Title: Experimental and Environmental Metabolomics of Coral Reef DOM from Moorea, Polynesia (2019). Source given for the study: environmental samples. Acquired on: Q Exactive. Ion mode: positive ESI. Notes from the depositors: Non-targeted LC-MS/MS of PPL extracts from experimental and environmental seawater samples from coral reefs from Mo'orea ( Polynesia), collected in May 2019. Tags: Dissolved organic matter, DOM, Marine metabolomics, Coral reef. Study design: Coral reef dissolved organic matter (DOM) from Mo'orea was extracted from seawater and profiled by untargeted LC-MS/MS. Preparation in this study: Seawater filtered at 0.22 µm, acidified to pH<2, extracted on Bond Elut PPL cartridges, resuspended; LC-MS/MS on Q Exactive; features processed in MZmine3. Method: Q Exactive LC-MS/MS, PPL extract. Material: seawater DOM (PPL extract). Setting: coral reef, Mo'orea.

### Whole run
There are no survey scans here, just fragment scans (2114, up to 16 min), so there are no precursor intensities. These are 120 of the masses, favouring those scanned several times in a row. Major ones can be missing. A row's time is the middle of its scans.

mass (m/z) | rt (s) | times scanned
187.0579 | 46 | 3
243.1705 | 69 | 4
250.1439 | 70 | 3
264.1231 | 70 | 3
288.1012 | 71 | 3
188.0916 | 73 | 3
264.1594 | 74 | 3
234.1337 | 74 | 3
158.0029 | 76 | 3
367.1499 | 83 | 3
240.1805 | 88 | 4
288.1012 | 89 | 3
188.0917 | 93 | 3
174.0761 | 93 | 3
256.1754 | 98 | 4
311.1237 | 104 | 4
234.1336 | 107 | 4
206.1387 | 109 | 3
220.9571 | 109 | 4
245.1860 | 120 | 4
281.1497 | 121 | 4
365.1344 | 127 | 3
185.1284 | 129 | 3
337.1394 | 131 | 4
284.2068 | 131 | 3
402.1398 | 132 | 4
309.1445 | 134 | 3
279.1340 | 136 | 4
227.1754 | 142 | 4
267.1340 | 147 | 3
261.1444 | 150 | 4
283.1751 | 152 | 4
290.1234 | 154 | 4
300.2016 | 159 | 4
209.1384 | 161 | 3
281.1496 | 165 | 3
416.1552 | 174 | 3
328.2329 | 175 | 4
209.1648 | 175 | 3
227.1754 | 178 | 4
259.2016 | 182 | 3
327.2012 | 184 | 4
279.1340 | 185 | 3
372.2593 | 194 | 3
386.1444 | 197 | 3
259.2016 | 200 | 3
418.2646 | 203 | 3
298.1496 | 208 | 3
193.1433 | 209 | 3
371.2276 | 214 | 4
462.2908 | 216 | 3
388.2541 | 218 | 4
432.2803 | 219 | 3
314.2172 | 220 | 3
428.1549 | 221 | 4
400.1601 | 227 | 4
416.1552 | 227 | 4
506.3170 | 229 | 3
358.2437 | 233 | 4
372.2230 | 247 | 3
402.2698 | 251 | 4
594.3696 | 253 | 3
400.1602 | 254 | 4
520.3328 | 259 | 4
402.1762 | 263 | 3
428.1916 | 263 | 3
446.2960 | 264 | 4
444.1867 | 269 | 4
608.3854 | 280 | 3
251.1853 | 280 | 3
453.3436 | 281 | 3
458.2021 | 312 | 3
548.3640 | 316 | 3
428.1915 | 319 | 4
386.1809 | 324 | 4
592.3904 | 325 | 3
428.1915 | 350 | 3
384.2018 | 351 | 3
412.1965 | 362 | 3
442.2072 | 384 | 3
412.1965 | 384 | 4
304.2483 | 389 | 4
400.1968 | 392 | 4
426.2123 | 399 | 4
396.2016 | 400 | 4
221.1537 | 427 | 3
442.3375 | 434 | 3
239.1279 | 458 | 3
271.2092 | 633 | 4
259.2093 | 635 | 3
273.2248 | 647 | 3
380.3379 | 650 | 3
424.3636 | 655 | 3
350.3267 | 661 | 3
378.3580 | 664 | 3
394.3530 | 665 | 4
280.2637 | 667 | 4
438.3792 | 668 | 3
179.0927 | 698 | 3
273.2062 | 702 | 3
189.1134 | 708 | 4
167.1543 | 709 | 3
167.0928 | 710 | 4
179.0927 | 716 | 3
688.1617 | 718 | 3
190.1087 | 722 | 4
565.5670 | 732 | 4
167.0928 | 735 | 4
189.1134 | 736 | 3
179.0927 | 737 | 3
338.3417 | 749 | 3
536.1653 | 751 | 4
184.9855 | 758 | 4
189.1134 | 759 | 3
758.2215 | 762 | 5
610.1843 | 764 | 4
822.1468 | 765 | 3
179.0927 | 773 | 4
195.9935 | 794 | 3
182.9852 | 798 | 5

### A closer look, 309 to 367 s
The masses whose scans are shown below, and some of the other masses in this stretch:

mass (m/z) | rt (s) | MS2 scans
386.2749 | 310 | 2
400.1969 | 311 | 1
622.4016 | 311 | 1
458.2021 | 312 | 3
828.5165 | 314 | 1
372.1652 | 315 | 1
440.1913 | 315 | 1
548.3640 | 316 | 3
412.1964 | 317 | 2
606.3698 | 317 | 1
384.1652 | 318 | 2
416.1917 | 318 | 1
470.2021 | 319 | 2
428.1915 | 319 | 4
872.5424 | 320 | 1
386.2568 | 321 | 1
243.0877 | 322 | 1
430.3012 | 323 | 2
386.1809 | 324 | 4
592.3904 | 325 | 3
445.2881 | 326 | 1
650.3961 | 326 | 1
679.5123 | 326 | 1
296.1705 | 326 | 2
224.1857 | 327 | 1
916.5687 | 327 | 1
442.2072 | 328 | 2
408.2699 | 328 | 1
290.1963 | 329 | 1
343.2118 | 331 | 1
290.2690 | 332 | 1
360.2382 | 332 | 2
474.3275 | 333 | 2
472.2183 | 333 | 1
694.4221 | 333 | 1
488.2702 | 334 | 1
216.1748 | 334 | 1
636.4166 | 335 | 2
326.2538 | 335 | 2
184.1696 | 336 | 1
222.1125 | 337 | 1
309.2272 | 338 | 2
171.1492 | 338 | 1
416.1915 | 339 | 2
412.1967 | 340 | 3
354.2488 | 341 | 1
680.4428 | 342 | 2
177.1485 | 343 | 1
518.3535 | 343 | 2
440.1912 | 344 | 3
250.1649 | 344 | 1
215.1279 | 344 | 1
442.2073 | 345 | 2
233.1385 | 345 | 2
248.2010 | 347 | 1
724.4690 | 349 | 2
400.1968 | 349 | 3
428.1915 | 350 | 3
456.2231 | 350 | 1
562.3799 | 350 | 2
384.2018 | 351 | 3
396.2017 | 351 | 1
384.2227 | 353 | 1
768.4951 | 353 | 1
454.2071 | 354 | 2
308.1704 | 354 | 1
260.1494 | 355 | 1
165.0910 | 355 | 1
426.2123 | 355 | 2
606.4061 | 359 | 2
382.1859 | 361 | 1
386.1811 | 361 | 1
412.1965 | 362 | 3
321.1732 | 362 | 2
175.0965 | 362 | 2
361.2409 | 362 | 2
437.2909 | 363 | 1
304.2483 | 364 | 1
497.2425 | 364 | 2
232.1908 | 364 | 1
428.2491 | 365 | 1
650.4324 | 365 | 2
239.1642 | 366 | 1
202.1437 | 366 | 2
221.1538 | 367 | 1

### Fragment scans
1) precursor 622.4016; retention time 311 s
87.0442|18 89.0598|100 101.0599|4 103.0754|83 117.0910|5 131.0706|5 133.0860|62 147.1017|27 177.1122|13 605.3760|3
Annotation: [M+NH4]+ of C27H56O14; best candidate, uncertain: COCCOCCOCCOCCOCCOCCOCCOCCOCCOCCOCCOCCOCCO. Class: Organooxygen compounds.
Candidates for C27H56O14 [M+NH4]+, with the chance of each:
COCCOCCOCCOCCOCCOCCOCCOCCOCCOCCOCCOCCOCCO (0.64)
other (0.36)
Peaks:
87.0442 = C4H7O2+
89.0598 = C4H9O2+
103.0754 = C5H11O2+
117.0910 = C6H13O2+
131.0706 = C6H11O3+
133.0860 = C6H13O3+
147.1017 = C7H15O3+
177.1122 = C8H17O4+

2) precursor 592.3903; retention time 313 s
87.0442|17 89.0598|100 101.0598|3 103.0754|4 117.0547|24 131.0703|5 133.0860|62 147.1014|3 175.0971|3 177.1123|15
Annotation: Tentatively OCCOCCOCCOCCOCCOCCCCOCCOCCOCCOCCOCCOCCO or a related isomer (C26H54O13, [M+NH4]+). Class: Organooxygen compounds.
Peaks:
87.0442 = C4H7O2+
89.0598 = C4H9O2+
117.0547 = C5H9O3+
131.0703 = C6H11O3+
133.0860 = C6H13O3+
177.1123 = C8H17O4+

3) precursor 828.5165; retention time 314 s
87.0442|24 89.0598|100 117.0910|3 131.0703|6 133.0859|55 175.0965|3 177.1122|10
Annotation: Likely OCCOCCOCCOCCOCCOCCOCCOCCOCCOCCOCCOCCOCCOCCOCCOCCOCCOCCO (C36H74O19, [M+NH4]+). Class: Organooxygen compounds.
Candidates for C36H74O19 [M+NH4]+, with the chance of each:
OCCOCCOCCOCCOCCOCCOCCOCCOCCOCCOCCOCCOCCOCCOCCOCCOCCOCCO (0.70)
other (0.30)
Peaks:
87.0442 = C4H7O2+
89.0598 = C4H9O2+ from *CCOCCO
131.0703 = C6H11O3+
133.0859 = C6H13O3+ from *CCOCCOCCO
177.1122 = C8H17O4+ from *CCOCCOCCOCCO

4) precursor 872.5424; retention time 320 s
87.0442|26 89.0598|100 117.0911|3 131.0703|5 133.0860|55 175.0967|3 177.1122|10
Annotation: Likely OCCOCCOCCOCCOCCOCCOCCOCCOCCOCCOCCOCCOCCOCCOCCOCCOCCOCCOCCO (C38H78O20, [M+NH4]+). Class: Organooxygen compounds.
Candidates for C38H78O20 [M+NH4]+, with the chance of each:
OCCOCCOCCOCCOCCOCCOCCOCCOCCOCCOCCOCCOCCOCCOCCOCCOCCOCCOCCO (0.73)
other (0.27)
Peaks:
87.0442 = C4H7O2+
89.0598 = C4H9O2+ from *CCOCCO
131.0703 = C6H11O3+
133.0860 = C6H13O3+ from *CCOCCOCCO
177.1122 = C8H17O4+ from *CCOCCOCCOCCO

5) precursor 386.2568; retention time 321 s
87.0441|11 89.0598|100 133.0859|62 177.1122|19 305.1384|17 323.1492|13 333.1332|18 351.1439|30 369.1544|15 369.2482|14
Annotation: Small ions: 133.0859 C6H13O3+, 89.0598 C4H9O2+, 87.0441 C4H7O2+.

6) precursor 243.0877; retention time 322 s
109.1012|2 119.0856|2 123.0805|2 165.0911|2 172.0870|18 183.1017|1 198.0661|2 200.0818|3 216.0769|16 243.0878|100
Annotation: Likely lumichrome, Cc1cc2nc3[nH]c(=O)[nH]c(=O)c3nc2cc1C (C12H10N4O2, [M+H]+). Class: Pteridines and derivatives.
Candidates for C12H10N4O2 [M+H]+, with the chance of each:
lumichrome, Cc1cc2nc3[nH]c(=O)[nH]c(=O)c3nc2cc1C (0.75)
8,9-dimethyl-1H-pyrimido[5,4-c]cinnoline-2,4-dione, Cc1cc2nnc3c(=O)[nH]c(=O)[nH]c3c2cc1C (0.05)
other (0.20)
Peaks:
119.0856 = C9H11+ (loss of C3N4O2)
172.0870 = C10H10N3+ (loss of C2HNO2)
198.0661 = C11H8N3O+ (loss of CH3NO)
200.0818 = C11H10N3O+ (loss of HNCO)
216.0769 = C11H10N3O2+ (loss of HCN)
243.0878 = precursor

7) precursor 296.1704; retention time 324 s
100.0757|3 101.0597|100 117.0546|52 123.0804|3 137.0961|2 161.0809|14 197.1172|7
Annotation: The ion is C12H26NO7+.
Peaks:
101.0597 = C5H9O2+ (loss of C7H17NO5)
117.0546 = C5H9O3+ (loss of C7H17NO4)
161.0809 = C7H13O4+ (loss of C5H13NO3)
197.1172 = C11H17O3+

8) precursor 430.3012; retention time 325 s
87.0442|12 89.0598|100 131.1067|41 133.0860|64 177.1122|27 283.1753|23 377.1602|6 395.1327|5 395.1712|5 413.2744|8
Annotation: [M+NH4]+ of C19H40O9; best candidate, uncertain: CCCOCCOCCOCCOCCOCCOCCOCCOCCO. Class: Organooxygen compounds.
Candidates for C19H40O9 [M+NH4]+, with the chance of each:
CCCOCCOCCOCCOCCOCCOCCOCCOCCO (0.51)
CC(C)OCCOCCOCCOCCOCCOCCOCCOCCO (0.07)
other (0.42)
Peaks:
87.0442 = C4H7O2+
89.0598 = C4H9O2+
131.1067 = C7H15O2+
133.0860 = C6H13O3+
177.1122 = C8H17O4+
283.1753 = C12H27O7+ (loss of C7H17NO2)
413.2744 = C19H41O9+ (loss of NH3)

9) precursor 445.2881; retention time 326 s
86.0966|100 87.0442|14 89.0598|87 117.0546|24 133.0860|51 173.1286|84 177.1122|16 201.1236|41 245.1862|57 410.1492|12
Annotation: Small ions: 173.1286 C8H17N2O2+, 133.0860 C6H13O3+, 117.0546 C5H9O3+, 89.0598 C4H9O2+, 87.0442 C4H7O2+, 86.0966 C5H12N+.

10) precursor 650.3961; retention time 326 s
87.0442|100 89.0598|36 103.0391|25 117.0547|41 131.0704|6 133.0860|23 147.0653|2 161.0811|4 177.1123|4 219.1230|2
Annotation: Likely CC(=O)OCCOCCOCCOCCOCCOCCOCCOCCOCCOCCOCCOCCOCCO (C28H56O15, [M+NH4]+). Class: Carboxylic acids and derivatives.
Candidates for C28H56O15 [M+NH4]+, with the chance of each:
CC(=O)OCCOCCOCCOCCOCCOCCOCCOCCOCCOCCOCCOCCOCCO (0.72)
other (0.28)
Peaks:
87.0442 = C4H7O2+
89.0598 = C4H9O2+
103.0391 = C4H7O3+
117.0547 = C5H9O3+
131.0704 = C6H11O3+
133.0860 = C6H13O3+
177.1123 = C8H17O4+

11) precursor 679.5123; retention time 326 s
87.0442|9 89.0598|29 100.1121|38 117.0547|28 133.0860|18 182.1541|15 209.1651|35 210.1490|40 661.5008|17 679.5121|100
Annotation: Tentatively O=C1CCCCC(=O)NCCCCCCNC(=O)CCCCC(=O)NCCCCCCNC(=O)CCCCC(=O)NCCCCCCN1 or a related isomer (C36H66N6O6, [M+H]+). Class: Lactams.
Candidates for C36H66N6O6 [M+H]+, with the chance of each:
O=C1CCCCC(=O)NCCCCCCNC(=O)CCCCC(=O)NCCCCCCNC(=O)CCCCC(=O)NCCCCCCN1 (0.30)
other (0.70)
Peaks:
87.0442 = C4H7O2+
100.1121 = C6H14N+
117.0547 = C5H9O3+
182.1541 = C11H20NO+
209.1651 = C12H21N2O+
210.1490 = C12H20NO2+
661.5008 = C36H65N6O5+ (loss of H2O)
679.5121 = precursor

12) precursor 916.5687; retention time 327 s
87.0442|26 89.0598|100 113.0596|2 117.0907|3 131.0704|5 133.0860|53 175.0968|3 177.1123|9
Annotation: Likely OCCOCCOCCOCCOCCOCCOCCOCCOCCOCCOCCOCCOCCOCCOCCOCCOCCOCCOCCOCCO (C40H82O21, [M+NH4]+). Class: Organooxygen compounds.
Candidates for C40H82O21 [M+NH4]+, with the chance of each:
OCCOCCOCCOCCOCCOCCOCCOCCOCCOCCOCCOCCOCCOCCOCCOCCOCCOCCOCCOCCO (0.77)
other (0.23)
Peaks:
87.0442 = C4H7O2+
89.0598 = C4H9O2+ from *CCOCCO
131.0704 = C6H11O3+
133.0860 = C6H13O3+ from *CCOCCOCCO
177.1123 = C8H17O4+ from *CCOCCOCCOCCO

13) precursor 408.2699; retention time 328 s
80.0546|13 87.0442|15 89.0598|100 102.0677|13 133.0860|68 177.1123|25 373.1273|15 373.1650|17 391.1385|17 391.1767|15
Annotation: Small ions: 133.0860 C6H13O3+, 89.0598 C4H9O2+, 87.0442 C4H7O2+.

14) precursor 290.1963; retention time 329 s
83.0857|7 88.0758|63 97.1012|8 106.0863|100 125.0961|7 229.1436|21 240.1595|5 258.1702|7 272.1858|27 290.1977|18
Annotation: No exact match. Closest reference: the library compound, O=C(CCCCCCCCCO)N(CCO)CCO ([M+H]+ 276.2169), shifted by +13.9793 (+O -H2). Likely C14H27NO5, observed as [M+H]+. Probably CH2 oxidized to a carbonyl; the site is not known. The scaffold is a hypothesis.
Peaks:
83.0857 = C6H11+
88.0758 = C4H10NO+
97.1012 = C7H13+ (loss of C7H15NO5)
106.0863 = C4H12NO2+ (loss of C10H16O3)
125.0961 = C8H13O+ (loss of C6H15NO4)
229.1436 = C12H21O4+ (loss of C2H7NO)
272.1858 = C14H26NO4+ (loss of H2O)
290.1977 = precursor

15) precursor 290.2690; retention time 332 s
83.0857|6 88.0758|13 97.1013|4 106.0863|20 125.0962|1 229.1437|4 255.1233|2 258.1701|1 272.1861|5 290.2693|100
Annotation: Tentative composition C16H36NO3+.
Peaks:
83.0857 = C6H11+
88.0758 = C4H10NO+
97.1013 = C7H13+
106.0863 = C4H12NO2+ (loss of C12H24O)
125.0962 = C8H13O+
290.2693 = precursor

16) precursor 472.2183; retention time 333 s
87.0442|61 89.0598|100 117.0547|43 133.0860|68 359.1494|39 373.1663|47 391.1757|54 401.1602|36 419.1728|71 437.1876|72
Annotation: Ion C22H34NO10+, likely [M+NH4]+ of C22H30O10; structure open.
Peaks:
87.0442 = C4H7O2+
89.0598 = C4H9O2+
117.0547 = C5H9O3+
133.0860 = C6H13O3+
359.1494 = C20H23O6+
373.1663 = C21H25O6+
391.1757 = C21H27O7+
401.1602 = C22H25O7+

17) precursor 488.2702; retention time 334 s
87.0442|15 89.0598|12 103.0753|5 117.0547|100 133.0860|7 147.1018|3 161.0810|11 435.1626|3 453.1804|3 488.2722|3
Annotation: Ion C20H42NO12+, likely [M+NH4]+ of C20H38O12; structure open. Class: Carboxylic acids and derivatives.
Peaks:
87.0442 = C4H7O2+
89.0598 = C4H9O2+
103.0753 = C5H11O2+
117.0547 = C5H9O3+
133.0860 = C6H13O3+
161.0810 = C7H13O4+
488.2722 = precursor

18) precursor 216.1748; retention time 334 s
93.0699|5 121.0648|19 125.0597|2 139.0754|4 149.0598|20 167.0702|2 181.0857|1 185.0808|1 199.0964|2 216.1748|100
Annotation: Small ions: 93.0699 C7H9+.

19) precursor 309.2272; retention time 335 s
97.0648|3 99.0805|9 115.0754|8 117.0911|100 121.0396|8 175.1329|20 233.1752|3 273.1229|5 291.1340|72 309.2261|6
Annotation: Ion C15H33O6+, likely [M+H]+ of C15H32O6; structure open.
Peaks:
99.0805 = C6H11O+
115.0754 = C6H11O2+
117.0911 = C6H13O2+ (loss of C9H20O4)
175.1329 = C9H19O3+ (loss of C6H14O3)
309.2261 = precursor

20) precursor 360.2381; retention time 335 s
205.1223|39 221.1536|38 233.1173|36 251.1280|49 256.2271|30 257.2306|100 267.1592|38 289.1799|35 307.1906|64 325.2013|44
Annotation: Tentative composition C18H34NO6+. This scan alone may not settle the call.
Peaks:
256.2271 = C15H30NO2+ (loss of C3H4O4)
267.1592 = C15H23O4+
289.1799 = C18H25O3+
307.1906 = C18H27O4+ (loss of 2 H2O + NH3)
325.2013 = C18H29O5+ (loss of H2O + NH3)

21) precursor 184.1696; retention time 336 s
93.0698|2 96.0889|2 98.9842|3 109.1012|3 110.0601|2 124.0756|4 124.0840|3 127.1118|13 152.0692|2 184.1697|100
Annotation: Tentative composition C11H22NO+.
Peaks:
93.0698 = C7H9+
109.1012 = C8H13+ (loss of C3H9NO)
127.1118 = C8H15O+ (loss of C3H7N)
184.1697 = precursor

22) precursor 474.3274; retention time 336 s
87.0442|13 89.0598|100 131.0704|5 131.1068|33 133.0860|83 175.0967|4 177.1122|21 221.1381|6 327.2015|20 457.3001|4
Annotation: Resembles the [M+NH4]+ spectrum of undecaethylene glycol (OCCOCCOCCOCCOCCOCCOCCOCCOCCOCCOCCO, m/z 520.3328); the precursor differs by -CH2O2. So [M+NH4]+ of C21H44O10. The link is tentative.
Peaks:
87.0442 = C4H7O2+
89.0598 = C4H9O2+
131.0704 = C6H11O3+
131.1068 = C7H15O2+
133.0860 = C6H13O3+
175.0967 = C8H15O4+
177.1122 = C8H17O4+
221.1381 = C10H21O5+
457.3001 = C21H45O10+ (loss of NH3)

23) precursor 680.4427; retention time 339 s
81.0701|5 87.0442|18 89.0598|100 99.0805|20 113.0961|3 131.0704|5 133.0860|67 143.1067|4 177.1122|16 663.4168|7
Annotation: Ion C30H66NO15+, likely [M+NH4]+ of C30H62O15; structure open. Class: Organooxygen compounds.
Candidates for C30H62O15 [M+NH4]+, with the chance of each:
CCOCCOCCOCCOCCOCCOCCOCCOCCOCCOCCOCCOCCOCCOCCO (0.43)
OCCOCCOCCOCCOCCOCCOCCCCOCCOCCOCCOCCOCCOCCOCCO (0.17)
other (0.40)
Peaks:
81.0701 = C6H9+
87.0442 = C4H7O2+
89.0598 = C4H9O2+
99.0805 = C6H11O+
131.0704 = C6H11O3+
133.0860 = C6H13O3+
177.1122 = C8H17O4+
663.4168 = C30H63O15+ (loss of NH3)

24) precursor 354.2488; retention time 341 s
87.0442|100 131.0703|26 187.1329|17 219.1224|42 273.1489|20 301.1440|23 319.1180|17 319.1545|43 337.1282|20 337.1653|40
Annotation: Ion C16H36NO7+, likely [M+NH4]+ of C16H32O7; structure open. Some main peaks are unassigned, so the spectrum may be mixed.

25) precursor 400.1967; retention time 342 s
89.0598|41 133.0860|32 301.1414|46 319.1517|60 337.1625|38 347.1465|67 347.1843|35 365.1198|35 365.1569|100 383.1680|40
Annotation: The ion is C19H30NO8+. This scan alone may not settle the call.

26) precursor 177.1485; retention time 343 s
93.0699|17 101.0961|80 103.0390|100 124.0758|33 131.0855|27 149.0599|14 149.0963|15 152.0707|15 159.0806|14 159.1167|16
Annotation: Small ions: 101.0961 C6H13O+.

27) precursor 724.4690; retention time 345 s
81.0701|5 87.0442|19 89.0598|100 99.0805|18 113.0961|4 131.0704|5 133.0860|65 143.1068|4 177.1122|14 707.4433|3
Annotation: Tentative composition C32H70NO16+.
Candidates for C32H66O16 [M+NH4]+, with the chance of each:
OCCOCCOCCOCCOCCOCCOCCOCCCCOCCOCCOCCOCCOCCOCCOCCO (in silico) (0.11)
CCOCCOCCOCCOCCOCCOCCOCCOCCOCCOCCOCCOCCOCCOCCOCCO (0.04)
other (0.85)
Peaks:
81.0701 = C6H9+
87.0442 = C4H7O2+
89.0598 = C4H9O2+
99.0805 = C6H11O+
131.0704 = C6H11O3+
133.0860 = C6H13O3+
143.1068 = C8H15O2+
177.1122 = C8H17O4+

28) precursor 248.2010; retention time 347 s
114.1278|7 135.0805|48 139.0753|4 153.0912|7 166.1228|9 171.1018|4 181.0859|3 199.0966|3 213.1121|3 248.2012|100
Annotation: Ion C16H26NO+, likely [M+H]+ of C16H25NO; structure open.
Peaks:
114.1278 = C7H16N+ (loss of C9H10O)
135.0805 = C9H11O+ (loss of C7H15N)
166.1228 = C10H16NO+ (loss of C6H10)
248.2012 = precursor

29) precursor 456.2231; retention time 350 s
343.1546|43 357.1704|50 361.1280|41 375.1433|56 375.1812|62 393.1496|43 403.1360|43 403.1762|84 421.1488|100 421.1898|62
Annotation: The ion is C22H34NO9+.
Peaks:
343.1546 = C20H23O5+
357.1704 = C21H25O5+
361.1280 = C19H21O7+
375.1433 = C20H23O7+
375.1812 = C21H27O6+
403.1762 = C22H27O7+ (loss of 2 H2O + NH3)

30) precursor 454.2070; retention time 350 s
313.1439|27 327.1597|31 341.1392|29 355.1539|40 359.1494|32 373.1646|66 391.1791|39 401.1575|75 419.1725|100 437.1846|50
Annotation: Ion C22H32NO9+, likely [M+NH4]+ of C22H28O9; structure open. This scan alone may not settle the call.
Peaks:
313.1439 = C19H21O4+
327.1597 = C20H23O4+
341.1392 = C20H21O5+
355.1539 = C21H23O5+
359.1494 = C20H23O6+
373.1646 = C21H25O6+

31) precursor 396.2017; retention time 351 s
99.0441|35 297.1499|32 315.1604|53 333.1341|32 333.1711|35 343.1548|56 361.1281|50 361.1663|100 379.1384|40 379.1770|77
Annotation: Ion C20H30NO7+, likely [M+NH4]+ of C20H26O7; structure open.
Peaks:
99.0441 = C5H7O2+
297.1499 = C19H21O3+
315.1604 = C19H23O4+
333.1341 = C18H21O6+
333.1711 = C19H25O5+ (loss of CH5NO2)
343.1548 = C20H23O5+ (loss of 2 H2O + NH3)

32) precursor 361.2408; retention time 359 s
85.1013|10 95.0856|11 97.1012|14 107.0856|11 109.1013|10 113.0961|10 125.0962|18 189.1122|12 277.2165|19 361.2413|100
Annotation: Ranked ion formulas (unconfirmed): C19H37O4S+ 0.56. If right, neutral C19H36O4S, [M+H]+. If C19H37O4S+: assigned ions: 277.2165 C18H29O2+, 189.1122 C9H17O4+, 125.0962 C8H13O+, 113.0961 C7H13O+, 109.1013 C8H13+, 107.0856 C8H11+, 97.1012 C7H13+, 95.0856 C7H11+, 85.1013 C6H13+.

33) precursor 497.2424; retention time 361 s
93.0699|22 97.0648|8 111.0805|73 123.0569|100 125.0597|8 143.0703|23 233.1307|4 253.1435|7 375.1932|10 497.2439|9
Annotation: Small ions: 143.0703 C7H11O3+, 125.0597 C7H9O2+, 111.0805 C7H11O+, 97.0648 C6H9O+, 93.0699 C7H9+.

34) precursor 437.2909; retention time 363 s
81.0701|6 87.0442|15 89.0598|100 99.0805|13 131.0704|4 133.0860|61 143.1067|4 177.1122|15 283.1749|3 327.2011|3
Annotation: Small ions: 133.0860 C6H13O3+, 99.0805 C6H11O+, 89.0598 C4H9O2+, 87.0442 C4H7O2+, 81.0701 C6H9+. Ranked ion formulas (unconfirmed): C25H41O6+ 0.48.

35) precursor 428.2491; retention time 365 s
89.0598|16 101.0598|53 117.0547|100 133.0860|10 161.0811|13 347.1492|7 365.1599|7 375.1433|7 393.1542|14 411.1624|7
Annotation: Small ions: 161.0811 C7H13O4+, 133.0860 C6H13O3+, 117.0547 C5H9O3+, 101.0598 C5H9O2+, 89.0598 C4H9O2+. Ranked ion formulas (unconfirmed): C18H38NO10+ 0.25.

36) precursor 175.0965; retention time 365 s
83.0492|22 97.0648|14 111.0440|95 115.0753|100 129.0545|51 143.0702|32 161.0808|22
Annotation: Likely Dimethyl adipate, COC(=O)CCCCC(=O)OC (C8H14O4, [M+H]+). Class: Fatty Acyls.
Candidates for C8H14O4 [M+H]+, with the chance of each:
Dimethyl adipate, COC(=O)CCCCC(=O)OC (0.75)
other (0.25)
Peaks:
83.0492 = C5H7O+ (loss of C3H8O3)
97.0648 = C6H9O+ (loss of C2H6O3)
111.0440 = C6H7O2+
115.0753 = C6H11O2+ from *CCCCC(=O)OC
129.0545 = C6H9O3+ (loss of C2H6O)
143.0702 = C7H11O3+ (loss of CH4O)
161.0808 = C7H13O4+ (loss of CH2)

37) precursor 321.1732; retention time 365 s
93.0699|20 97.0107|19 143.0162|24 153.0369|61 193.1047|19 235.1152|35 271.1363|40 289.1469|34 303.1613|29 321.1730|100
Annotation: Precursor loses CH4O to 289.1469. Ranked ion formulas (unconfirmed): C15H29O5S+ 0.71. If right, neutral C15H28O5S, [M+H]+. If C15H29O5S+: peaks explained: 289.1469 C14H25O4S+, 271.1363 C14H23O3S+, 235.1152 C14H19OS+, 193.1047 C12H17S+, 153.0369 C8H9OS+, 143.0162 C6H7O2S+, 97.0107 C5H5S+, 93.0699 C7H9+.

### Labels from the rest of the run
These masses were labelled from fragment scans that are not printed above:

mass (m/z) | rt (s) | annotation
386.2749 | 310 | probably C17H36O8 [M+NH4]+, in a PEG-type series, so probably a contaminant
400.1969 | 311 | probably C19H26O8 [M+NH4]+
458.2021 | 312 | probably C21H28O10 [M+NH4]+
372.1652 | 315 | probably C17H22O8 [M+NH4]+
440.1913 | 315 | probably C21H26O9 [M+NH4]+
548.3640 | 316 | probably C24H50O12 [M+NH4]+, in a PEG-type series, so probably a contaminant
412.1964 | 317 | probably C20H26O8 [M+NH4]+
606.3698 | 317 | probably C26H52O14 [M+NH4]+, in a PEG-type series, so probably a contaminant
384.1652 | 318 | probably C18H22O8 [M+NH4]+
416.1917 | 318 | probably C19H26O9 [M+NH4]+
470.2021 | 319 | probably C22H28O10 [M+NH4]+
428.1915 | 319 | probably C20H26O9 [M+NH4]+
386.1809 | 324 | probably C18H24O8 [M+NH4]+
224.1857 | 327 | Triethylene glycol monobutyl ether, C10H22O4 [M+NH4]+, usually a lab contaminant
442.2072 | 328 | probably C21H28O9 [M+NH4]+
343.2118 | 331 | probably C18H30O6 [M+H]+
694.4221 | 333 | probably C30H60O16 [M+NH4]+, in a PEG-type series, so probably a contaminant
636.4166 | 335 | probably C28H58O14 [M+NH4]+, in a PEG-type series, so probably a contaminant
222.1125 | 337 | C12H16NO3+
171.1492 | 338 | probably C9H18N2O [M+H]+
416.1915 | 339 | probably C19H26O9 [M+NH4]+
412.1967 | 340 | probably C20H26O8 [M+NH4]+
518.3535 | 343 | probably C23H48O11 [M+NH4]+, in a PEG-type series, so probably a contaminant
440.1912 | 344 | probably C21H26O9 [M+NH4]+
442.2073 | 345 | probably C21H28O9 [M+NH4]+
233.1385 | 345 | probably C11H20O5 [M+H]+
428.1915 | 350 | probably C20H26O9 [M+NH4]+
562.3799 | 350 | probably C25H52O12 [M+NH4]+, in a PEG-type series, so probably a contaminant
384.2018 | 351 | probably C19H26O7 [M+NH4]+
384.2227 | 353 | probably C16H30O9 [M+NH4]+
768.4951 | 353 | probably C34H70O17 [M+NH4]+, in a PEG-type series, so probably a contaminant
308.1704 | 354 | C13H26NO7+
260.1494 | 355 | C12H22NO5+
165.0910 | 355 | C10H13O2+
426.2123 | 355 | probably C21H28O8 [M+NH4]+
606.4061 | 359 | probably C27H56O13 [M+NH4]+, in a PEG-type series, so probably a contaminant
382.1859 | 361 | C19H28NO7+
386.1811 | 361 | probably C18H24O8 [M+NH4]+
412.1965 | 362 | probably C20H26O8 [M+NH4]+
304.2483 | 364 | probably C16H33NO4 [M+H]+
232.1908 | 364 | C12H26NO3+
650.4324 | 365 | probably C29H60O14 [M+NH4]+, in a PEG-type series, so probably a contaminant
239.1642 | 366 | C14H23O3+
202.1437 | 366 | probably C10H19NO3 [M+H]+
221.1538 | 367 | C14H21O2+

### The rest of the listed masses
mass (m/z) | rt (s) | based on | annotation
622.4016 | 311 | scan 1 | tentatively COCCOCCOCCOCCOCCOCCOCCOCCOCCOCCOCCOCCOCCO, C27H56O14 [M+NH4]+, usually a lab contaminant
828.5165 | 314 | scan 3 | likely OCCOCCOCCOCCOCCOCCOCCOCCOCCOCCOCCOCCOCCOCCOCCOCCOCCOCCO, C36H74O19 [M+NH4]+, usually a lab contaminant
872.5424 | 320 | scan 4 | likely OCCOCCOCCOCCOCCOCCOCCOCCOCCOCCOCCOCCOCCOCCOCCOCCOCCOCCOCCO, C38H78O20 [M+NH4]+, usually a lab contaminant
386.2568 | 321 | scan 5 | unknown
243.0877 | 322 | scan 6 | likely lumichrome, C12H10N4O2 [M+H]+
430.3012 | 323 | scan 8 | tentatively CCCOCCOCCOCCOCCOCCOCCOCCOCCO, C19H40O9 [M+NH4]+, usually a lab contaminant
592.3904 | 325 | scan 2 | tentatively OCCOCCOCCOCCOCCOCCCCOCCOCCOCCOCCOCCOCCO or an isomer, C26H54O13 [M+NH4]+, usually a lab contaminant
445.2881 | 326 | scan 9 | unknown
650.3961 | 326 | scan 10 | likely CC(=O)OCCOCCOCCOCCOCCOCCOCCOCCOCCOCCOCCOCCOCCO, C28H56O15 [M+NH4]+, usually a lab contaminant
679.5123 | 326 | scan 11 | tentatively O=C1CCCCC(=O)NCCCCCCNC(=O)CCCCC(=O)NCCCCCCNC(=O)CCCCC(=O)NCCCCCCN1 or an isomer, C36H66N6O6 [M+H]+, usually a lab contaminant
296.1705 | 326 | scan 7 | C12H26NO7+
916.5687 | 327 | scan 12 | likely OCCOCCOCCOCCOCCOCCOCCOCCOCCOCCOCCOCCOCCOCCOCCOCCOCCOCCOCCOCCO, C40H82O21 [M+NH4]+, usually a lab contaminant
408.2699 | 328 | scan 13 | unknown
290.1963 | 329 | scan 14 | probably C14H27NO5 [M+H]+
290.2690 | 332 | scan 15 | tentatively C16H36NO3+
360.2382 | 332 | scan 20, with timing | probably [M+NH4]+ of the molecule that gives 343.2118 (C18H30O6)
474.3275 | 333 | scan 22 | probably C21H44O10 [M+NH4]+, in a PEG-type series, so probably a contaminant
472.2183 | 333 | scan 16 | probably C22H30O10 [M+NH4]+
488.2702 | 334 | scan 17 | probably C20H38O12 [M+NH4]+
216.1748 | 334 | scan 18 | unknown
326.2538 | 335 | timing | probably [M+NH4]+ of the molecule that gives 309.2272 (C15H32O6)
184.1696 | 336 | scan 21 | tentatively C11H22NO+
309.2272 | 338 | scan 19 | probably C15H32O6 [M+H]+
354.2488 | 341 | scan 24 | probably C16H32O7 [M+NH4]+ (the spectrum may be mixed)
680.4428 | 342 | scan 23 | probably C30H62O15 [M+NH4]+, in a PEG-type series, so probably a contaminant
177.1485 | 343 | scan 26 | unknown
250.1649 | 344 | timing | probably [M+NH4]+ of the molecule that gives 233.1385 (C11H20O5)
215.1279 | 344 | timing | probably [M+H-H2O]+ of the molecule that gives 233.1385 (C11H20O5)
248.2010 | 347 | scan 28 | probably C16H25NO [M+H]+
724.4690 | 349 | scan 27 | tentatively C32H70NO16+, in a PEG-type series, so probably a contaminant
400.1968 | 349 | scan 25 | probably C19H30NO8+
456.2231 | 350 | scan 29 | C22H34NO9+
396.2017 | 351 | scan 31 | probably C20H26O7 [M+NH4]+
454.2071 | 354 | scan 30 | probably C22H28O9 [M+NH4]+
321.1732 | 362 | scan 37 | unknown
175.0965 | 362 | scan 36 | likely Dimethyl adipate, C8H14O4 [M+H]+, usually a lab contaminant
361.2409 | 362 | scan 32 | unknown
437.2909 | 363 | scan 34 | unknown
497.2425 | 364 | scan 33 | unknown
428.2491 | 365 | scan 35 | unknown

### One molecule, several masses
- At 331 s, 2 masses probably come from one molecule, C18H30O6: 343.2118 [M+H]+ and 360.2382 [M+NH4]+.
- At 338 s, 2 masses probably come from one molecule, C15H32O6: 309.2272 [M+H]+ and 326.2538 [M+NH4]+.
- At 345 s, 3 masses probably come from one molecule, C11H20O5: 233.1385 [M+H]+, 250.1649 [M+NH4]+ and 215.1279 [M+H-H2O]+.